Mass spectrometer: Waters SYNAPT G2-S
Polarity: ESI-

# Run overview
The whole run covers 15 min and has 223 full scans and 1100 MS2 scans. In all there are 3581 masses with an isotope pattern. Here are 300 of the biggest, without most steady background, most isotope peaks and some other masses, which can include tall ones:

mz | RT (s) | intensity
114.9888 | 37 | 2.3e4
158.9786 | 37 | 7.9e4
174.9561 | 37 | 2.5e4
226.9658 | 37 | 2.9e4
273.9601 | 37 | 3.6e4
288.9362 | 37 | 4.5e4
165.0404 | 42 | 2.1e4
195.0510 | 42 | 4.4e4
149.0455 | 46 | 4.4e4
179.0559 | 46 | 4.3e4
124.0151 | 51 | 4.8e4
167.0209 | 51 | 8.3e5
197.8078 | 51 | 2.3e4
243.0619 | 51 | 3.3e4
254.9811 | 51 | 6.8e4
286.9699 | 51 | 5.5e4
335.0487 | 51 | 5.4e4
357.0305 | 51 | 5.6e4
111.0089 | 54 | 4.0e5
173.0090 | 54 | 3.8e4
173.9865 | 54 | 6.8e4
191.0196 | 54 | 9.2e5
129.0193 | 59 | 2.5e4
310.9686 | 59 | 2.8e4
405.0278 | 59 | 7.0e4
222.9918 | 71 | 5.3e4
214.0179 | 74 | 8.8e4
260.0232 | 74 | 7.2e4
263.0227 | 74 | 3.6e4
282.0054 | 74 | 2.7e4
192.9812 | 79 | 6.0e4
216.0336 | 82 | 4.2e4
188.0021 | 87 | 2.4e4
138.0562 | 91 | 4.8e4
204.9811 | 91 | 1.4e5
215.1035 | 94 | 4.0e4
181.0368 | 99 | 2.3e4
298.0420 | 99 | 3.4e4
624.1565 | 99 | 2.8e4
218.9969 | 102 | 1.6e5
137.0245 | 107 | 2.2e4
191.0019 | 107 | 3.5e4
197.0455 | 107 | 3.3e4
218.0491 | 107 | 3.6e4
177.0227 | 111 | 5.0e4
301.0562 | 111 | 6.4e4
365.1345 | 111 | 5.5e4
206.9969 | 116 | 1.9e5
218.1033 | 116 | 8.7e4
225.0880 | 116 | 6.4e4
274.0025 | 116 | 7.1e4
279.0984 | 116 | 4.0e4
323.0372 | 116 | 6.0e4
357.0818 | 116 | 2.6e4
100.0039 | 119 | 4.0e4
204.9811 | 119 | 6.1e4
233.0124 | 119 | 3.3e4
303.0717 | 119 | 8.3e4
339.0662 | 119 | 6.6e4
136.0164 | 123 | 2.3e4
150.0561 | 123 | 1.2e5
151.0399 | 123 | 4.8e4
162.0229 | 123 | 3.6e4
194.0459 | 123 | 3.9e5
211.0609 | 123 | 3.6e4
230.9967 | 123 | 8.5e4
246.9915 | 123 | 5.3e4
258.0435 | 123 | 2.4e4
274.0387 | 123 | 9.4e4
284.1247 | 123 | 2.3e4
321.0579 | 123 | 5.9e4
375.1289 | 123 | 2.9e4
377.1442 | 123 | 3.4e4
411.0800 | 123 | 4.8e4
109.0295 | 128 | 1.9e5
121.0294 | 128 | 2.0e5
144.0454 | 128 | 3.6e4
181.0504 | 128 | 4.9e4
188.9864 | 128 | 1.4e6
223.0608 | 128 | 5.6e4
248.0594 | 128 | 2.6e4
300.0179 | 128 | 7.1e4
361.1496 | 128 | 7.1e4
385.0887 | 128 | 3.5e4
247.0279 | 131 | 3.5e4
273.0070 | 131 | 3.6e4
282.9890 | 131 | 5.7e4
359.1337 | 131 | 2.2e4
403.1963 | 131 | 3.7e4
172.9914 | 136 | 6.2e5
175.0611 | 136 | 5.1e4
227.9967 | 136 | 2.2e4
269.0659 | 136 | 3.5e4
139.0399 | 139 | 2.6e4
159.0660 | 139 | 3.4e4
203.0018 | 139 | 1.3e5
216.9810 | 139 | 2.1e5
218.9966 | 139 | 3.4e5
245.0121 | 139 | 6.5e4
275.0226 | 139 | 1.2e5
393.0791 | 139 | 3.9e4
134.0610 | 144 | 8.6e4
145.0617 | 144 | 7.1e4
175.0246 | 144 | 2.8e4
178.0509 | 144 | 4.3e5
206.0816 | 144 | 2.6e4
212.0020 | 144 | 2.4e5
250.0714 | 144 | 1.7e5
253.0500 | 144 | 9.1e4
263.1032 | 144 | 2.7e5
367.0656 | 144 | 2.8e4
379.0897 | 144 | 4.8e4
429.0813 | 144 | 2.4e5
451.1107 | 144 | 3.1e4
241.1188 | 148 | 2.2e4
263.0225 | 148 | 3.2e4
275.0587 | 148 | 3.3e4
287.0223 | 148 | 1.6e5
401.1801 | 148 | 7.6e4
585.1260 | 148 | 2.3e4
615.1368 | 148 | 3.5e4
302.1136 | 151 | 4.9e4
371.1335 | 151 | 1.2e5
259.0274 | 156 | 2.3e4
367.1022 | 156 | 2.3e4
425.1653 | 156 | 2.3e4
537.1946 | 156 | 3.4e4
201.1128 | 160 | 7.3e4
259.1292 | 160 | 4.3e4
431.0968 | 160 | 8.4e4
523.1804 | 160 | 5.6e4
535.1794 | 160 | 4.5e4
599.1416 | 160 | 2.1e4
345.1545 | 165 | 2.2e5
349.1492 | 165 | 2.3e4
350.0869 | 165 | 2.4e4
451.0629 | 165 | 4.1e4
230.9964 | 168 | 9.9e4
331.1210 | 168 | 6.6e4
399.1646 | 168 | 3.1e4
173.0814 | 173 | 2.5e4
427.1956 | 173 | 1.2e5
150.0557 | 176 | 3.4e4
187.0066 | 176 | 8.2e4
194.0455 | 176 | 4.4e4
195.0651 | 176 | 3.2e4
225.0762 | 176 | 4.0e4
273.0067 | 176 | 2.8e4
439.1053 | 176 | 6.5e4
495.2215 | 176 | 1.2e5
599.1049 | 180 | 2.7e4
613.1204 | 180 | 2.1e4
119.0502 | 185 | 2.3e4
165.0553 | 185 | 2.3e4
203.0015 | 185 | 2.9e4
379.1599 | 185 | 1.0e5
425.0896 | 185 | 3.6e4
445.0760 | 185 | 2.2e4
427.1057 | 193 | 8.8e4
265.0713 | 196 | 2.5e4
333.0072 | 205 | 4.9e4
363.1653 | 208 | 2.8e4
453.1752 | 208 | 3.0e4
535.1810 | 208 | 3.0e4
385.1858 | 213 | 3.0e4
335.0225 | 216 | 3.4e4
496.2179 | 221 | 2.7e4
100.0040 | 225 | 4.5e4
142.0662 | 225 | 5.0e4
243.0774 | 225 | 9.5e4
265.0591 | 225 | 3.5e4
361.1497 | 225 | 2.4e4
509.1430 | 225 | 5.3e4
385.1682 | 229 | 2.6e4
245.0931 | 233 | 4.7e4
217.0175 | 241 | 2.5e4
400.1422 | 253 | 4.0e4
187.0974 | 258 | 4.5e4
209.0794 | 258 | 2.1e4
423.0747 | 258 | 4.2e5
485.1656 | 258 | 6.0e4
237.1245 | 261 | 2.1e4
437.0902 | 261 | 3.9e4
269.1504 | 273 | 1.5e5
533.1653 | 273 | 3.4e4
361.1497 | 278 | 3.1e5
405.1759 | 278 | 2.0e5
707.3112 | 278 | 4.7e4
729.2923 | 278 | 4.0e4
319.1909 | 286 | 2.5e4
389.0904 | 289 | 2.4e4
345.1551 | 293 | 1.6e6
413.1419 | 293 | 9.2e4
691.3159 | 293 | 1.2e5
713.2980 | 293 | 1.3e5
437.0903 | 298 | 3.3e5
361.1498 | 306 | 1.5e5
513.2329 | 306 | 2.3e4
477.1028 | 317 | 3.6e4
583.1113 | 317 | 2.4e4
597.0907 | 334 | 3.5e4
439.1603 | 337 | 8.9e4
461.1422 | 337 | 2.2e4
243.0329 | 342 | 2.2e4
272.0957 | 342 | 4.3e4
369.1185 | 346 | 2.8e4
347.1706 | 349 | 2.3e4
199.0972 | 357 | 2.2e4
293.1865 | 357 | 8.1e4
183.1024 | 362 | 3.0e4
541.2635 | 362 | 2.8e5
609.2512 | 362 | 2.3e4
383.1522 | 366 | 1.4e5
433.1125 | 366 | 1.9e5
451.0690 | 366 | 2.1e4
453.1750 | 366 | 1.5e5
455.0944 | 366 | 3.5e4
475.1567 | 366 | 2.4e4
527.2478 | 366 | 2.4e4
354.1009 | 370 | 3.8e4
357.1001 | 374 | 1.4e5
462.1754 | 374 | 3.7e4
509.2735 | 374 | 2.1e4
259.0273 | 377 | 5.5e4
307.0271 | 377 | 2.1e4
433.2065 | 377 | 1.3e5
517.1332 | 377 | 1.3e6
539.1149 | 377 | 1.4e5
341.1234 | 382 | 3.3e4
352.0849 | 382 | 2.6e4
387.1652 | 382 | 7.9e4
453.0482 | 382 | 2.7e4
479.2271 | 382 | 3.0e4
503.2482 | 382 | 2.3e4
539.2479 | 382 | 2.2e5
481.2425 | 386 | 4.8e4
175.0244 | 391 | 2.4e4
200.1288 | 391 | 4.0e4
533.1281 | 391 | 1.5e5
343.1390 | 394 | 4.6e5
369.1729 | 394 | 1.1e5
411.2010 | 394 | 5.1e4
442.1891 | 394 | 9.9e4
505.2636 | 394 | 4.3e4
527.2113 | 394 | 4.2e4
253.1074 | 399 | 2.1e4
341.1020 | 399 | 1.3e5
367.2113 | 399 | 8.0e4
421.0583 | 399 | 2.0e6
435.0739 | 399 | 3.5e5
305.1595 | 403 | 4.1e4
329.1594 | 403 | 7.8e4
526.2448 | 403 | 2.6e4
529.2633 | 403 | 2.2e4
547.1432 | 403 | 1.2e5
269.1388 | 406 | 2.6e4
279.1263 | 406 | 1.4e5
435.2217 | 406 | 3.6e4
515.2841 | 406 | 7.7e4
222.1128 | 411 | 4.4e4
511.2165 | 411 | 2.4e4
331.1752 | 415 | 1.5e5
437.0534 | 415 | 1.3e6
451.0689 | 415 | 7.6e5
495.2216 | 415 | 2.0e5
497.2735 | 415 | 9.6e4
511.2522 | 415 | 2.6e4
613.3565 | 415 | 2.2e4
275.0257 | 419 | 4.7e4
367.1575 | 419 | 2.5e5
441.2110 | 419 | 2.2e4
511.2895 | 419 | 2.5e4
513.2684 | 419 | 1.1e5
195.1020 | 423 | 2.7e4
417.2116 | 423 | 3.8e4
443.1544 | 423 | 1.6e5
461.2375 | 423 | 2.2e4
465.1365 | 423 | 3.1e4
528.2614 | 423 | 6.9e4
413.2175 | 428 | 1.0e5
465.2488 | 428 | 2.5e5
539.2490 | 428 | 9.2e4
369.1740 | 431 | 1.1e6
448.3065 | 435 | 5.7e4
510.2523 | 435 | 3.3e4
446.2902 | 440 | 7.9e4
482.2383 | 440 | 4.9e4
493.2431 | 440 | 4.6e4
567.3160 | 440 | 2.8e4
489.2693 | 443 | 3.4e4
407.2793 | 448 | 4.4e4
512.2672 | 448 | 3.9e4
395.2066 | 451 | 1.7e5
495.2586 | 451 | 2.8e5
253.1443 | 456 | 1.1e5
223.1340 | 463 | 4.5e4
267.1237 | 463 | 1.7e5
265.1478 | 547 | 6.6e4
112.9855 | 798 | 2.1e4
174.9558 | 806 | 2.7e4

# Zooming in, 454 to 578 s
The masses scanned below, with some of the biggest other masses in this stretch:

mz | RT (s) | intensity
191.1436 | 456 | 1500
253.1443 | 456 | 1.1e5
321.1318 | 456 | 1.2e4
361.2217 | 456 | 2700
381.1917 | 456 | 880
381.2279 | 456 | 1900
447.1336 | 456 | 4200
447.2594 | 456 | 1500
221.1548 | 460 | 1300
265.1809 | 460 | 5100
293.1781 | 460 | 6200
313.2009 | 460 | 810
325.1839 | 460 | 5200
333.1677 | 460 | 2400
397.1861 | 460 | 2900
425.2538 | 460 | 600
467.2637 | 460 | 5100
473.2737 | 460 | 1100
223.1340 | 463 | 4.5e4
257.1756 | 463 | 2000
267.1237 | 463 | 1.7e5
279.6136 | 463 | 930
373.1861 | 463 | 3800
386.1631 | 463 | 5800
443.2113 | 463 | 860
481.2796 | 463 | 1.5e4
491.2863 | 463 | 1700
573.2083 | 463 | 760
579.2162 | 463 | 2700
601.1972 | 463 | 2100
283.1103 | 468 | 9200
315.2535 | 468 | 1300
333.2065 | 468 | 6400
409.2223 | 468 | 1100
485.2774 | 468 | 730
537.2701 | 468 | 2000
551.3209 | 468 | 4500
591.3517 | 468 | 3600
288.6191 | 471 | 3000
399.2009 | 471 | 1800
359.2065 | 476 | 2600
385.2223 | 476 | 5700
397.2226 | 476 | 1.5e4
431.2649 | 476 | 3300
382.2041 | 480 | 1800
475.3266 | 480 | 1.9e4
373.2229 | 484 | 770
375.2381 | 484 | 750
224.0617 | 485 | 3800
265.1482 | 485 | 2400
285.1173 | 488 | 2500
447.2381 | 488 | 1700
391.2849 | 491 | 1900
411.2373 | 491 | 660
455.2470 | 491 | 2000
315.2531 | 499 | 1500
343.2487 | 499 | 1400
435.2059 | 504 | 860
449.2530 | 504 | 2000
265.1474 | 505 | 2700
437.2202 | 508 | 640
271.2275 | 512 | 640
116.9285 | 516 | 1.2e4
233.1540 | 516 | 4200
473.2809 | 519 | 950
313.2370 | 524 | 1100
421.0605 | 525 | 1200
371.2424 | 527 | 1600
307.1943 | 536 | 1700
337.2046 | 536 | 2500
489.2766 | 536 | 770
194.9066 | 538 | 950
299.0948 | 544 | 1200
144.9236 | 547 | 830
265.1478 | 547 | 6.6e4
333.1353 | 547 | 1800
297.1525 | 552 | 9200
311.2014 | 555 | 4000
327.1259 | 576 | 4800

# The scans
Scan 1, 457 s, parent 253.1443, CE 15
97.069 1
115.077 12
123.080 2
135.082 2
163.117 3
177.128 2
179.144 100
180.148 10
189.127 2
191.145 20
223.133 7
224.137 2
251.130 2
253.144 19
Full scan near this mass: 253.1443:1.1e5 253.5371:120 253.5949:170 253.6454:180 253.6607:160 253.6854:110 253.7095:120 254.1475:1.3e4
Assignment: C14H21O4-; most likely C14H22O4 as [M-H]-. No structure assigned. Estimated probability 0.97.
Annotated peaks: m/z 115.077 C6H11O2-; m/z 179.144 C12H19O-; m/z 191.145 C13H19O-; m/z 223.133 C13H19O3-; m/z 253.144 precursor

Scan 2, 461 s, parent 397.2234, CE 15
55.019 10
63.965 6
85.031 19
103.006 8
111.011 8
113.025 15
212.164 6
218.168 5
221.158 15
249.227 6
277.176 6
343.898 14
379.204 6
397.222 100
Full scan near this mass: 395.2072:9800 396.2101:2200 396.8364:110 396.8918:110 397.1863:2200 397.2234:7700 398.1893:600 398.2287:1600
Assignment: Tentative composition C21H33O7-.

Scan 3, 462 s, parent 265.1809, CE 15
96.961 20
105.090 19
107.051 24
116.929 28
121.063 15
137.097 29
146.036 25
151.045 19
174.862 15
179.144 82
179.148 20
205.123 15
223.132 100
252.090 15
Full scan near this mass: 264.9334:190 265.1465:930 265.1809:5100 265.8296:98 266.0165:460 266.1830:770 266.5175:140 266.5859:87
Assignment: Tentative composition C16H25O3-.

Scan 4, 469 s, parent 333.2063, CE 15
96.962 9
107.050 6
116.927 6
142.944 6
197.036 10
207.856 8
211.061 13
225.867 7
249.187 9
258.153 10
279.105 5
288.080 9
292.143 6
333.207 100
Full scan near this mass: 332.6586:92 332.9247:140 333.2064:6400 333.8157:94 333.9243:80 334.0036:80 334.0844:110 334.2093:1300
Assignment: Tentative composition C20H29O4-.

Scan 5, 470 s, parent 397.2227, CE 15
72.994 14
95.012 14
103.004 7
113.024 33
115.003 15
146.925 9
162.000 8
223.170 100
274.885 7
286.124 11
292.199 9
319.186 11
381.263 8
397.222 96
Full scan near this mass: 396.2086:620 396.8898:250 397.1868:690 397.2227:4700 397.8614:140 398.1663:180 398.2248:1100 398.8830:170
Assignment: Tentative composition C21H33O7-. Estimated probability 0.67.
Annotated peaks: m/z 72.994 C2HO3-; m/z 103.004 C3H3O4-; m/z 113.024 C5H5O3-; m/z 115.003 C4H3O4-; m/z 223.170 C14H23O2-; m/z 397.222 precursor
Possible structures for C21H34O7 [M-H]- (probability): CC(C)=CCCC(C)=CCCC(C)=CCOC1OC(C(=O)O)C(O)C(O)C1O 0.07; CC1=CC2C(C(C)C)CCC(C)(OC3OC(C(=O)O)C(O)C(O)C3O)C2CC1 0.03; not listed 0.90

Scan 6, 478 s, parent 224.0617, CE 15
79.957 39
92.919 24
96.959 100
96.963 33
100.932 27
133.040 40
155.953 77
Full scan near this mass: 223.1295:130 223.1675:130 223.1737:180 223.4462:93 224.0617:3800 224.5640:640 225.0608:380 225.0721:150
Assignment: Tentative composition C7H14NO5S-. A better scan would help confirm this.

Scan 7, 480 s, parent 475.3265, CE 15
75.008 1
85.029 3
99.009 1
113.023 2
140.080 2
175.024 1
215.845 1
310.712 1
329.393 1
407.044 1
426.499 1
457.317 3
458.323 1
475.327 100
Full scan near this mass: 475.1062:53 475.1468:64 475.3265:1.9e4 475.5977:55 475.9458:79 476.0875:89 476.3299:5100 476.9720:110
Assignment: Tentative composition C25H47O8-.

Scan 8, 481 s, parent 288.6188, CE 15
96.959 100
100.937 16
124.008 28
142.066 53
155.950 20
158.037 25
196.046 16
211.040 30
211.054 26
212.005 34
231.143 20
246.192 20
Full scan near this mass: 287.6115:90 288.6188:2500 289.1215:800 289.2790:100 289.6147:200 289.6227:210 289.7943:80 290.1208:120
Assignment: Likely multiply charged ion. This ion alone may not settle the call. Estimated probability 0.90.

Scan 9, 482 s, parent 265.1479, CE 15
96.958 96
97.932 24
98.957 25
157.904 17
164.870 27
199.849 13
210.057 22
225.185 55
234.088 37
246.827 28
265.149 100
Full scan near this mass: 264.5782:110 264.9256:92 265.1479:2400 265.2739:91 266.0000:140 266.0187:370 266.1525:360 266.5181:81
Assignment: Tentative composition C12H25O4S-. A better scan would help confirm this. Some main peaks are unassigned, so the spectrum may be mixed.

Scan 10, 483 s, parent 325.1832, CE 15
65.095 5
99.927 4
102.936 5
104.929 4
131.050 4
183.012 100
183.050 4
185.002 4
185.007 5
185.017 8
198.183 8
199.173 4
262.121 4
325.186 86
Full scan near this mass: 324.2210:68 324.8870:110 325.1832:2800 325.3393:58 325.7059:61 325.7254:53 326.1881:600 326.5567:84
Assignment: C18H29O3S-; most likely C18H30O3S as [M-H]-. No structure assigned. Estimated probability 0.93. Likely class: Benzene and substituted derivatives. A better scan would help confirm this.
Annotated peaks: m/z 131.050 C9H7O-; m/z 183.012 C8H7O3S-; m/z 325.186 precursor
Possible structures for C18H30O3S [M-H]- (probability): 4-dodecan-3-ylbenzenesulfonic acid, CCCCCCCCCC(CC)c1ccc(S(=O)(=O)O)cc1 0.16; 4-dodecan-6-ylbenzenesulfonic acid, CCCCCCC(CCCCC)c1ccc(S(=O)(=O)O)cc1 0.11; 4-dodecan-2-ylbenzenesulfonic acid, CCCCCCCCCCC(C)c1ccc(S(=O)(=O)O)cc1 0.06; Dodecylbenzenesulfonic acid, CCCCCCCCCCCCc1ccc(S(=O)(=O)O)cc1 0.05; not listed 0.62

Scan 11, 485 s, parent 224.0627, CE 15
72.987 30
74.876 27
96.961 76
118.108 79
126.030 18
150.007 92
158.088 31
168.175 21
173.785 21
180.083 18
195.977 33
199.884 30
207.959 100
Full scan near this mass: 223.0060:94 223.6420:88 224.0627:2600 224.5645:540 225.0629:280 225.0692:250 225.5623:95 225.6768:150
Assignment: Likely inorganic or metal-containing ion. A better scan would help confirm this. Estimated probability 0.76.

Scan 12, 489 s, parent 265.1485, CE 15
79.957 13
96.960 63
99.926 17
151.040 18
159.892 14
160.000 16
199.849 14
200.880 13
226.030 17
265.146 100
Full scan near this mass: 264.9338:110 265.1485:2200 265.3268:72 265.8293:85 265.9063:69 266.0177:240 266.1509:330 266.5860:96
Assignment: Tentative composition C12H25O4S-.

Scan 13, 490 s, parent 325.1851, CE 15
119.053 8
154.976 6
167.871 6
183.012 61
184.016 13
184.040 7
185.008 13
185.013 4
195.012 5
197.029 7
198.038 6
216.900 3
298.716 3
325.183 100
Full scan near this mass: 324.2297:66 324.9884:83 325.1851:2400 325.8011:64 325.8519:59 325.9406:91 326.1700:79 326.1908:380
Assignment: [M-H]- of C18H30O3S; a weak lead is 4-dodecan-6-ylbenzenesulfonic acid, CCCCCCC(CCCCC)c1ccc(S(=O)(=O)O)cc1 or something close to it. Estimated probability 0.51. Likely class: Benzene and substituted derivatives. A better scan would help confirm this.
Annotated peaks: m/z 119.053 C5H11OS-; m/z 183.012 C8H7O3S-; m/z 197.029 C9H9O3S-; m/z 325.183 precursor

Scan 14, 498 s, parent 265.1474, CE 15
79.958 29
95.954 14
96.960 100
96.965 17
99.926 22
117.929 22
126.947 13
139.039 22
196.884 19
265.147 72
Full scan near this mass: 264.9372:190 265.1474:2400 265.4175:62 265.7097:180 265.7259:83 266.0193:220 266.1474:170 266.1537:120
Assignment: C12H25O4S-; most likely C12H26O4S as [M-H]-. No structure assigned. Estimated probability 0.77. Likely class: Organic sulfuric acids and derivatives. A better scan would help confirm this.
Annotated peaks: m/z 96.960 HO4S-; m/z 265.147 precursor
Possible structures for C12H26O4S [M-H]- (probability): Dodecyl sulfate, CCCCCCCCCCCCOS(=O)(=O)O 0.21; dodecan-4-yl hydrogen sulfate, CCCCCCCCC(CCC)OS(=O)(=O)O 0.03; dodecan-5-yl hydrogen sulfate, CCCCCCCC(CCCC)OS(=O)(=O)O 0.03; not listed 0.73

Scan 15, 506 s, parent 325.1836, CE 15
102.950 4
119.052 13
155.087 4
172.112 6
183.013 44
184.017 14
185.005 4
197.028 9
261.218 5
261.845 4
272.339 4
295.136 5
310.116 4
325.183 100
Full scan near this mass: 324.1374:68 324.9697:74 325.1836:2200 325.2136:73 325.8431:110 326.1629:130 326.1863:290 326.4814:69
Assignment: C18H29O3S-; most likely C18H30O3S as [M-H]-. No structure assigned. A better scan would help confirm this. Estimated probability 0.81.
Annotated peaks: m/z 119.052 C8H7O-; m/z 155.087 C12H11-; m/z 183.013 C8H7O3S-; m/z 197.028 C9H9O3S-; m/z 295.136 C16H23O3S-; m/z 325.183 precursor

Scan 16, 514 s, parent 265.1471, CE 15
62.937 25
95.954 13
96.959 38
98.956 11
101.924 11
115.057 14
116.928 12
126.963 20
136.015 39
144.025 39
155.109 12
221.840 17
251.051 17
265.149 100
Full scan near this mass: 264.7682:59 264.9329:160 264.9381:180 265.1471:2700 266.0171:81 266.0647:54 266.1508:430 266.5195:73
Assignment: Tentative composition C12H25O4S-. A better scan would help confirm this.

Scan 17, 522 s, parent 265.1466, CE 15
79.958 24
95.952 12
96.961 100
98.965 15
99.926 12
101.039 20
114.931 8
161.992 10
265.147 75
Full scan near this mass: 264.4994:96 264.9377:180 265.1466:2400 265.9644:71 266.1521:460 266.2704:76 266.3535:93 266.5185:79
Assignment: [M-H]- of C12H26O4S; probably Dodecyl sulfate, CCCCCCCCCCCCOS(=O)(=O)O or a near isomer. Estimated probability 0.78. Likely class: Organic sulfuric acids and derivatives.
Annotated peaks: m/z 96.961 HO4S-; m/z 101.039 C8H5-; m/z 265.147 precursor
Possible structures for C12H26O4S [M-H]- (probability): Dodecyl sulfate, CCCCCCCCCCCCOS(=O)(=O)O 0.44; not listed 0.56

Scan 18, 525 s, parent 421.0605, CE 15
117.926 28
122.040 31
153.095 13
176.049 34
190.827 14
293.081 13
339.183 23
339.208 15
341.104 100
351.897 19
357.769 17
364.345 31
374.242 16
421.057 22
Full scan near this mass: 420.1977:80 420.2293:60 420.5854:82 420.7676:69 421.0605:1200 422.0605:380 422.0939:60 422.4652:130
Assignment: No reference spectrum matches. Ranked ion formulas (unconfirmed): C19H17O9S-, score 0.09. Losses from the precursor: SO3 to 341.104.

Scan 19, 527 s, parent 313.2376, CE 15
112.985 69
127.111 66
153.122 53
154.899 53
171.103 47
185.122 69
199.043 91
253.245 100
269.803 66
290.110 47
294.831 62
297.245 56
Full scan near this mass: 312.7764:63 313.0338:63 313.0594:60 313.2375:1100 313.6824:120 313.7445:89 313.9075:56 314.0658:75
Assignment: Tentative composition C18H33O4-. This ion alone may not settle the call. Some main peaks are unassigned, so the spectrum may be mixed. The spectrum may be mixed.

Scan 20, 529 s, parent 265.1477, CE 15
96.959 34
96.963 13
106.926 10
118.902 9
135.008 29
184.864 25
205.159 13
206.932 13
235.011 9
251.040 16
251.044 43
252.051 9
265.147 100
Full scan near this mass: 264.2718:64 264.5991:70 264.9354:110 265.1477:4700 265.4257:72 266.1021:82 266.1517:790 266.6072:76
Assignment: Tentative composition C12H25O4S-. A better scan would help confirm this.

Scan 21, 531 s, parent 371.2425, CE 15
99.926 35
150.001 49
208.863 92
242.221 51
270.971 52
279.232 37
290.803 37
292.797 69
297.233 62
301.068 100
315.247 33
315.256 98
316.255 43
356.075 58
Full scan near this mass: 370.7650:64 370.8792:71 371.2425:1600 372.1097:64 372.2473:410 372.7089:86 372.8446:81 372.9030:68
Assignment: Ion formula C20H35O6-; adduct and structure open. A better scan would help confirm this. Some main peaks are unassigned, so the spectrum may be mixed.

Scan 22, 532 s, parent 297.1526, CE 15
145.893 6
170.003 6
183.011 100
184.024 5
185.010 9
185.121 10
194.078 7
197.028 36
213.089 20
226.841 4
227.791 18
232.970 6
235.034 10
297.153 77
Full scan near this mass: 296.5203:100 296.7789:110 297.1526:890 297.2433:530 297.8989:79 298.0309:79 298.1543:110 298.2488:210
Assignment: C16H25O3S-; most likely C16H26O3S as [M-H]-. No structure assigned. Estimated probability 0.70. Likely class: Benzene and substituted derivatives. The spectrum may be mixed.
Annotated peaks: m/z 183.011 C8H7O3S-; m/z 197.028 C9H9O3S-; m/z 297.153 precursor
Possible structures for C16H26O3S [M-H]- (probability): 4-decylbenzenesulfonic acid, CCCCCCCCCCc1ccc(S(=O)(=O)O)cc1 0.38; not listed 0.62

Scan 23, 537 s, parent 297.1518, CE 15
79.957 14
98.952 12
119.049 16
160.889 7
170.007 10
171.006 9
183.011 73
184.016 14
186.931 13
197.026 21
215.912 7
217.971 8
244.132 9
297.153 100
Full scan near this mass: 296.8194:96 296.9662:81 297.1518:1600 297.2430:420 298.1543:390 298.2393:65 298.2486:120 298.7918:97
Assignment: C16H25O3S-; most likely C16H26O3S as [M-H]-. No structure assigned.

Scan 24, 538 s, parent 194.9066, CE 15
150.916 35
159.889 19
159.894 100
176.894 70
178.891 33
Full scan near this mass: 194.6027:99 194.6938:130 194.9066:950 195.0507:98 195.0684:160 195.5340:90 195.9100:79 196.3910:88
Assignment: Likely inorganic or metal-containing ion. A better scan would help confirm this. Estimated probability 0.78. The spectrum may be mixed.

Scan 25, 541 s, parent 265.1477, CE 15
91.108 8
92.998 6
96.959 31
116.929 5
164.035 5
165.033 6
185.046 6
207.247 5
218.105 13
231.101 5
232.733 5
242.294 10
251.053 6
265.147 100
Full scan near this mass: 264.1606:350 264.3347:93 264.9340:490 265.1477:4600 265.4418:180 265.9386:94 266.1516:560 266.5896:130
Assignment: Tentative composition C12H25O4S-.

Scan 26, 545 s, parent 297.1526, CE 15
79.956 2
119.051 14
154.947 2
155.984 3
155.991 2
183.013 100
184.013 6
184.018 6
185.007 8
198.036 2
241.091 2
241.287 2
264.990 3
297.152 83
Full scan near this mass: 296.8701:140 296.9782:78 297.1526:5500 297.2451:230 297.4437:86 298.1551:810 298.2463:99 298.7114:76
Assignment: C16H25O3S-; most likely C16H26O3S as [M-H]-. No structure assigned. Estimated probability 0.93. Likely class: Benzene and substituted derivatives. A better scan would help confirm this.
Annotated peaks: m/z 119.051 C8H7O-; m/z 183.013 C8H7O3S-; m/z 297.152 precursor

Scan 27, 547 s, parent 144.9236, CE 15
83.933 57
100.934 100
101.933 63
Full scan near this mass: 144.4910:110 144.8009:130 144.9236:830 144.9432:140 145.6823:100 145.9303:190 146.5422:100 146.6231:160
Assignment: Likely inorganic or metal-containing ion. A better scan would help confirm this. Estimated probability 0.75. The spectrum may be mixed.

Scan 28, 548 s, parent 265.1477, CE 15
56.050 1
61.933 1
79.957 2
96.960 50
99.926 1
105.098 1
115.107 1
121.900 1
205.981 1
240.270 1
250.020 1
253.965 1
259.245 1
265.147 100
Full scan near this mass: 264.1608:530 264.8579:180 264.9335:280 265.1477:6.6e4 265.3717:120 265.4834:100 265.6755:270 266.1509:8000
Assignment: Tentative composition C12H25O4S-. Estimated probability 0.77. Likely class: Organic sulfuric acids and derivatives. A better scan would help confirm this.
Annotated peaks: m/z 96.960 HO4S-; m/z 265.147 precursor
Possible structures for C12H26O4S [M-H]- (probability): Dodecyl sulfate, CCCCCCCCCCCCOS(=O)(=O)O 0.21; not listed 0.79

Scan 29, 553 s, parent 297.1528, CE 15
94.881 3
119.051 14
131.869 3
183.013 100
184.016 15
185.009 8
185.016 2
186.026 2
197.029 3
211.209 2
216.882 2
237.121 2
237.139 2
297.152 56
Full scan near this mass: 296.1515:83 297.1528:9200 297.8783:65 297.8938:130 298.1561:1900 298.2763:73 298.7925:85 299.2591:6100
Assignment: C16H25O3S-; most likely C16H26O3S as [M-H]-. No structure assigned. Estimated probability 0.91. Likely class: Benzene and substituted derivatives. A better scan would help confirm this.
Annotated peaks: m/z 119.051 C8H7O-; m/z 183.013 C8H7O3S-; m/z 297.152 precursor
Possible structures for C16H26O3S [M-H]- (probability): 4-decylbenzenesulfonic acid, CCCCCCCCCCc1ccc(S(=O)(=O)O)cc1 0.12; 4-decan-3-ylbenzenesulfonic acid, CCCCCCCC(CC)c1ccc(S(=O)(=O)O)cc1 0.08; not listed 0.80

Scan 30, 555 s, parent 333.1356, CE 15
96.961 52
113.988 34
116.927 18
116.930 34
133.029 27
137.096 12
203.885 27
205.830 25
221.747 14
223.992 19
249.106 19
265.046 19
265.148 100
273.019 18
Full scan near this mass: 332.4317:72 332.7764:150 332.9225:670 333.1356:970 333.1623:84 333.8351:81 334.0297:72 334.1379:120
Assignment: This mass peaks at the same time as that of scan 17, and together they fit one molecule, C12H26O4S, as [M-H]- there and [M-H+HCOONa]- here. That would make the ion C13H26NaO6S-.

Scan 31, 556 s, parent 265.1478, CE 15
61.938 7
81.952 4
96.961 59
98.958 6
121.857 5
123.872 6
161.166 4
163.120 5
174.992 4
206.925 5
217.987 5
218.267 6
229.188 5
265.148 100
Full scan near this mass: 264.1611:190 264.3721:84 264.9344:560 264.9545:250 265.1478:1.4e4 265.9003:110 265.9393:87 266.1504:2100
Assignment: Tentative composition C12H25O4S-. Estimated probability 0.67. Likely class: Organic sulfuric acids and derivatives.
Annotated peaks: m/z 96.961 HO4S-; m/z 265.148 precursor

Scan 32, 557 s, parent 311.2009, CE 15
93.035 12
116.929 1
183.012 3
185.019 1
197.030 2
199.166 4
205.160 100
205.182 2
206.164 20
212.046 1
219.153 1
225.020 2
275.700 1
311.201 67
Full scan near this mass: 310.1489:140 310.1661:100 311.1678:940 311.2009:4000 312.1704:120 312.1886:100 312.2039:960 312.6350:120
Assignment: Tentative composition C21H27O2-. A better scan would help confirm this. Estimated probability 0.80.
Annotated peaks: m/z 93.035 C6H5O-; m/z 205.160 C14H21O-; m/z 311.201 precursor

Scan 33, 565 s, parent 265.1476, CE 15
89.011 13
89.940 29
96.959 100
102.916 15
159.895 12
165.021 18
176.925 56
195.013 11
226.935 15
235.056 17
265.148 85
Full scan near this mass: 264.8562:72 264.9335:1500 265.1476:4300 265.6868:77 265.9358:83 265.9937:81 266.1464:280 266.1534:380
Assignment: Tentative composition C12H25O4S-.

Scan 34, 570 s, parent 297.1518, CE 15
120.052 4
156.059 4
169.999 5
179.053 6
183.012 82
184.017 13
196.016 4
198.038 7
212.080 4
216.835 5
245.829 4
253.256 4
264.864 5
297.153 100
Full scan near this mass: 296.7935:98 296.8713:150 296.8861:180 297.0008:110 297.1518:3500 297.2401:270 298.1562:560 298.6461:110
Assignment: C16H25O3S-; most likely C16H26O3S as [M-H]-. No structure assigned. Estimated probability 0.93. Likely class: Benzene and substituted derivatives. A better scan would help confirm this.
Annotated peaks: m/z 179.053 C10H11OS-; m/z 183.012 C8H7O3S-; m/z 297.153 precursor

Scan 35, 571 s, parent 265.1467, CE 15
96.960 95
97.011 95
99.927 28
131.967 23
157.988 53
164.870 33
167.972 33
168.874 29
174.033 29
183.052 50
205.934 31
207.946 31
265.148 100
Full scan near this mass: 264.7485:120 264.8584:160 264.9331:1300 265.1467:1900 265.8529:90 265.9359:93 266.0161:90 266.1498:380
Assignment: Ion formula C12H25O4S-; adduct and structure open. A better scan would help confirm this. The spectrum may be mixed.

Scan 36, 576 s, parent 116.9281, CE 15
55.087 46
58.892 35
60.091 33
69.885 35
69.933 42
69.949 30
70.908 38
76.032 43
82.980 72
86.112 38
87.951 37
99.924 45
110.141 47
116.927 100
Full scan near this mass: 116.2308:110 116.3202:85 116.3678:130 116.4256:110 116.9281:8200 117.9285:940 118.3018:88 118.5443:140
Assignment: Likely inorganic or metal-containing ion. A better scan would help confirm this. Estimated probability 0.72.

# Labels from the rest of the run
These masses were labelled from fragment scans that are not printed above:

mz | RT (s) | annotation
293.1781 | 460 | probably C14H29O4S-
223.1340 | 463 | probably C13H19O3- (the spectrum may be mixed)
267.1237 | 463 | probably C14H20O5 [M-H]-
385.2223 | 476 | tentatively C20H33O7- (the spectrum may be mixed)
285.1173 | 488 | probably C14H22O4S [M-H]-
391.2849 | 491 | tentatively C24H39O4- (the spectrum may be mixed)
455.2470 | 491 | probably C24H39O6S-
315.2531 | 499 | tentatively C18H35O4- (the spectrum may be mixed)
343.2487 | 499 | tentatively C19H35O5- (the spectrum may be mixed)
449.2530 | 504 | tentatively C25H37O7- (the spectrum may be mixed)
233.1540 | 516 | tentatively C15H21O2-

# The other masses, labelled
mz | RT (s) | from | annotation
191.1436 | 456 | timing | probably an in-source fragment of the molecule that gives 253.1443 (C14H22O4)
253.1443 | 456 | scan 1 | probably C14H22O4 [M-H]-
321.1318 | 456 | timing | probably [M-H+HCOONa]- of the molecule that gives 253.1443 (C14H22O4)
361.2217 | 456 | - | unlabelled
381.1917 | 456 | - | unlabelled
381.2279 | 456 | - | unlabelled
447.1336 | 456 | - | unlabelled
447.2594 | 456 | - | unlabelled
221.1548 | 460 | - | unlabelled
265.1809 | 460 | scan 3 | tentatively C16H25O3-
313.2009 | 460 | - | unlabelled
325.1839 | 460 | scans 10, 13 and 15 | tentatively 4-dodecan-6-ylbenzenesulfonic acid or an isomer, C18H30O3S [M-H]-, usually a lab contaminant
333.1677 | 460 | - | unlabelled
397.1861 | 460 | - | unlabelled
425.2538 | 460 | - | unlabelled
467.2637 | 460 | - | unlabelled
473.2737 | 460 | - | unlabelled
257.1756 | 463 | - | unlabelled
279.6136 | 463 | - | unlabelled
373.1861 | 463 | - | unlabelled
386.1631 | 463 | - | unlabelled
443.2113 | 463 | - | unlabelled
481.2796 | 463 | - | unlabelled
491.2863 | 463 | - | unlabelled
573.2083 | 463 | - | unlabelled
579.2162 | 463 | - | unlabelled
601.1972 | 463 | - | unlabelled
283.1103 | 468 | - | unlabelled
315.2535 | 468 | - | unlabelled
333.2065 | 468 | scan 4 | tentatively C20H29O4-
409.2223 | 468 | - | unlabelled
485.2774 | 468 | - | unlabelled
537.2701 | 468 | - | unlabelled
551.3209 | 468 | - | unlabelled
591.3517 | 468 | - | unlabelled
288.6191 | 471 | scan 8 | probably a multiply charged ion
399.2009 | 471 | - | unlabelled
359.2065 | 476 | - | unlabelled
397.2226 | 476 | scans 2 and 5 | tentatively C21H33O7-
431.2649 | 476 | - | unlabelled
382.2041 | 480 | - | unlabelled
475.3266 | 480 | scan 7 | tentatively C25H47O8-
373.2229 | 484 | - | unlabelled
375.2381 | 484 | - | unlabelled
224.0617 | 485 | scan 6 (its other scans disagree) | tentatively C7H14NO5S-
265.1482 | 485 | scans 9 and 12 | tentatively C12H25O4S- (the spectrum may be mixed)
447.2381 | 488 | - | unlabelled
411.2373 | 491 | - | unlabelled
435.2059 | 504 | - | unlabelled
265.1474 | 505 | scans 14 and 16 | probably C12H26O4S [M-H]-
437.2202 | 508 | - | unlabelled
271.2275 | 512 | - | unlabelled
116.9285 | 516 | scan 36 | probably an inorganic or metal-containing ion
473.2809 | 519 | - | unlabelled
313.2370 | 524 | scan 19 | tentatively C18H33O4- (the spectrum may be mixed)
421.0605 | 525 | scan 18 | unlabelled
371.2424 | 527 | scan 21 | probably C20H35O6- (the spectrum may be mixed)
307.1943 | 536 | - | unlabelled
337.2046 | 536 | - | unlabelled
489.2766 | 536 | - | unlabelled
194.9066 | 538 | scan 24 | probably an inorganic or metal-containing ion
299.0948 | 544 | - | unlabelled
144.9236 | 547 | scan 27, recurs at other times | probably an inorganic or metal-containing ion (perhaps background, or a peak's tail)
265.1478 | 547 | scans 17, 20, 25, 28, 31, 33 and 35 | likely Dodecyl sulfate or an isomer, C12H26O4S [M-H]-, usually a lab contaminant
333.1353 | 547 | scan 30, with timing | probably [M-H+HCOONa]- of the molecule that gives 265.1478 (likely Dodecyl sulfate or an isomer), usually a lab contaminant
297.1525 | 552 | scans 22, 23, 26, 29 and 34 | probably C16H26O3S [M-H]- (the spectrum may be mixed)
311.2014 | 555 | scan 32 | tentatively C21H27O2-
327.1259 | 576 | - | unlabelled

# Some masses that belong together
- At 456 s, 3 masses probably come from one molecule, C14H22O4: 253.1443 [M-H]-, 321.1318 [M-H+HCOONa]- and 191.1436 fragment.
- At 547 s, 2 masses probably come from one molecule, likely Dodecyl sulfate or an isomer (C12H26O4S), usually a lab contaminant: 265.1478 [M-H]- and 333.1353 [M-H+HCOONa]-.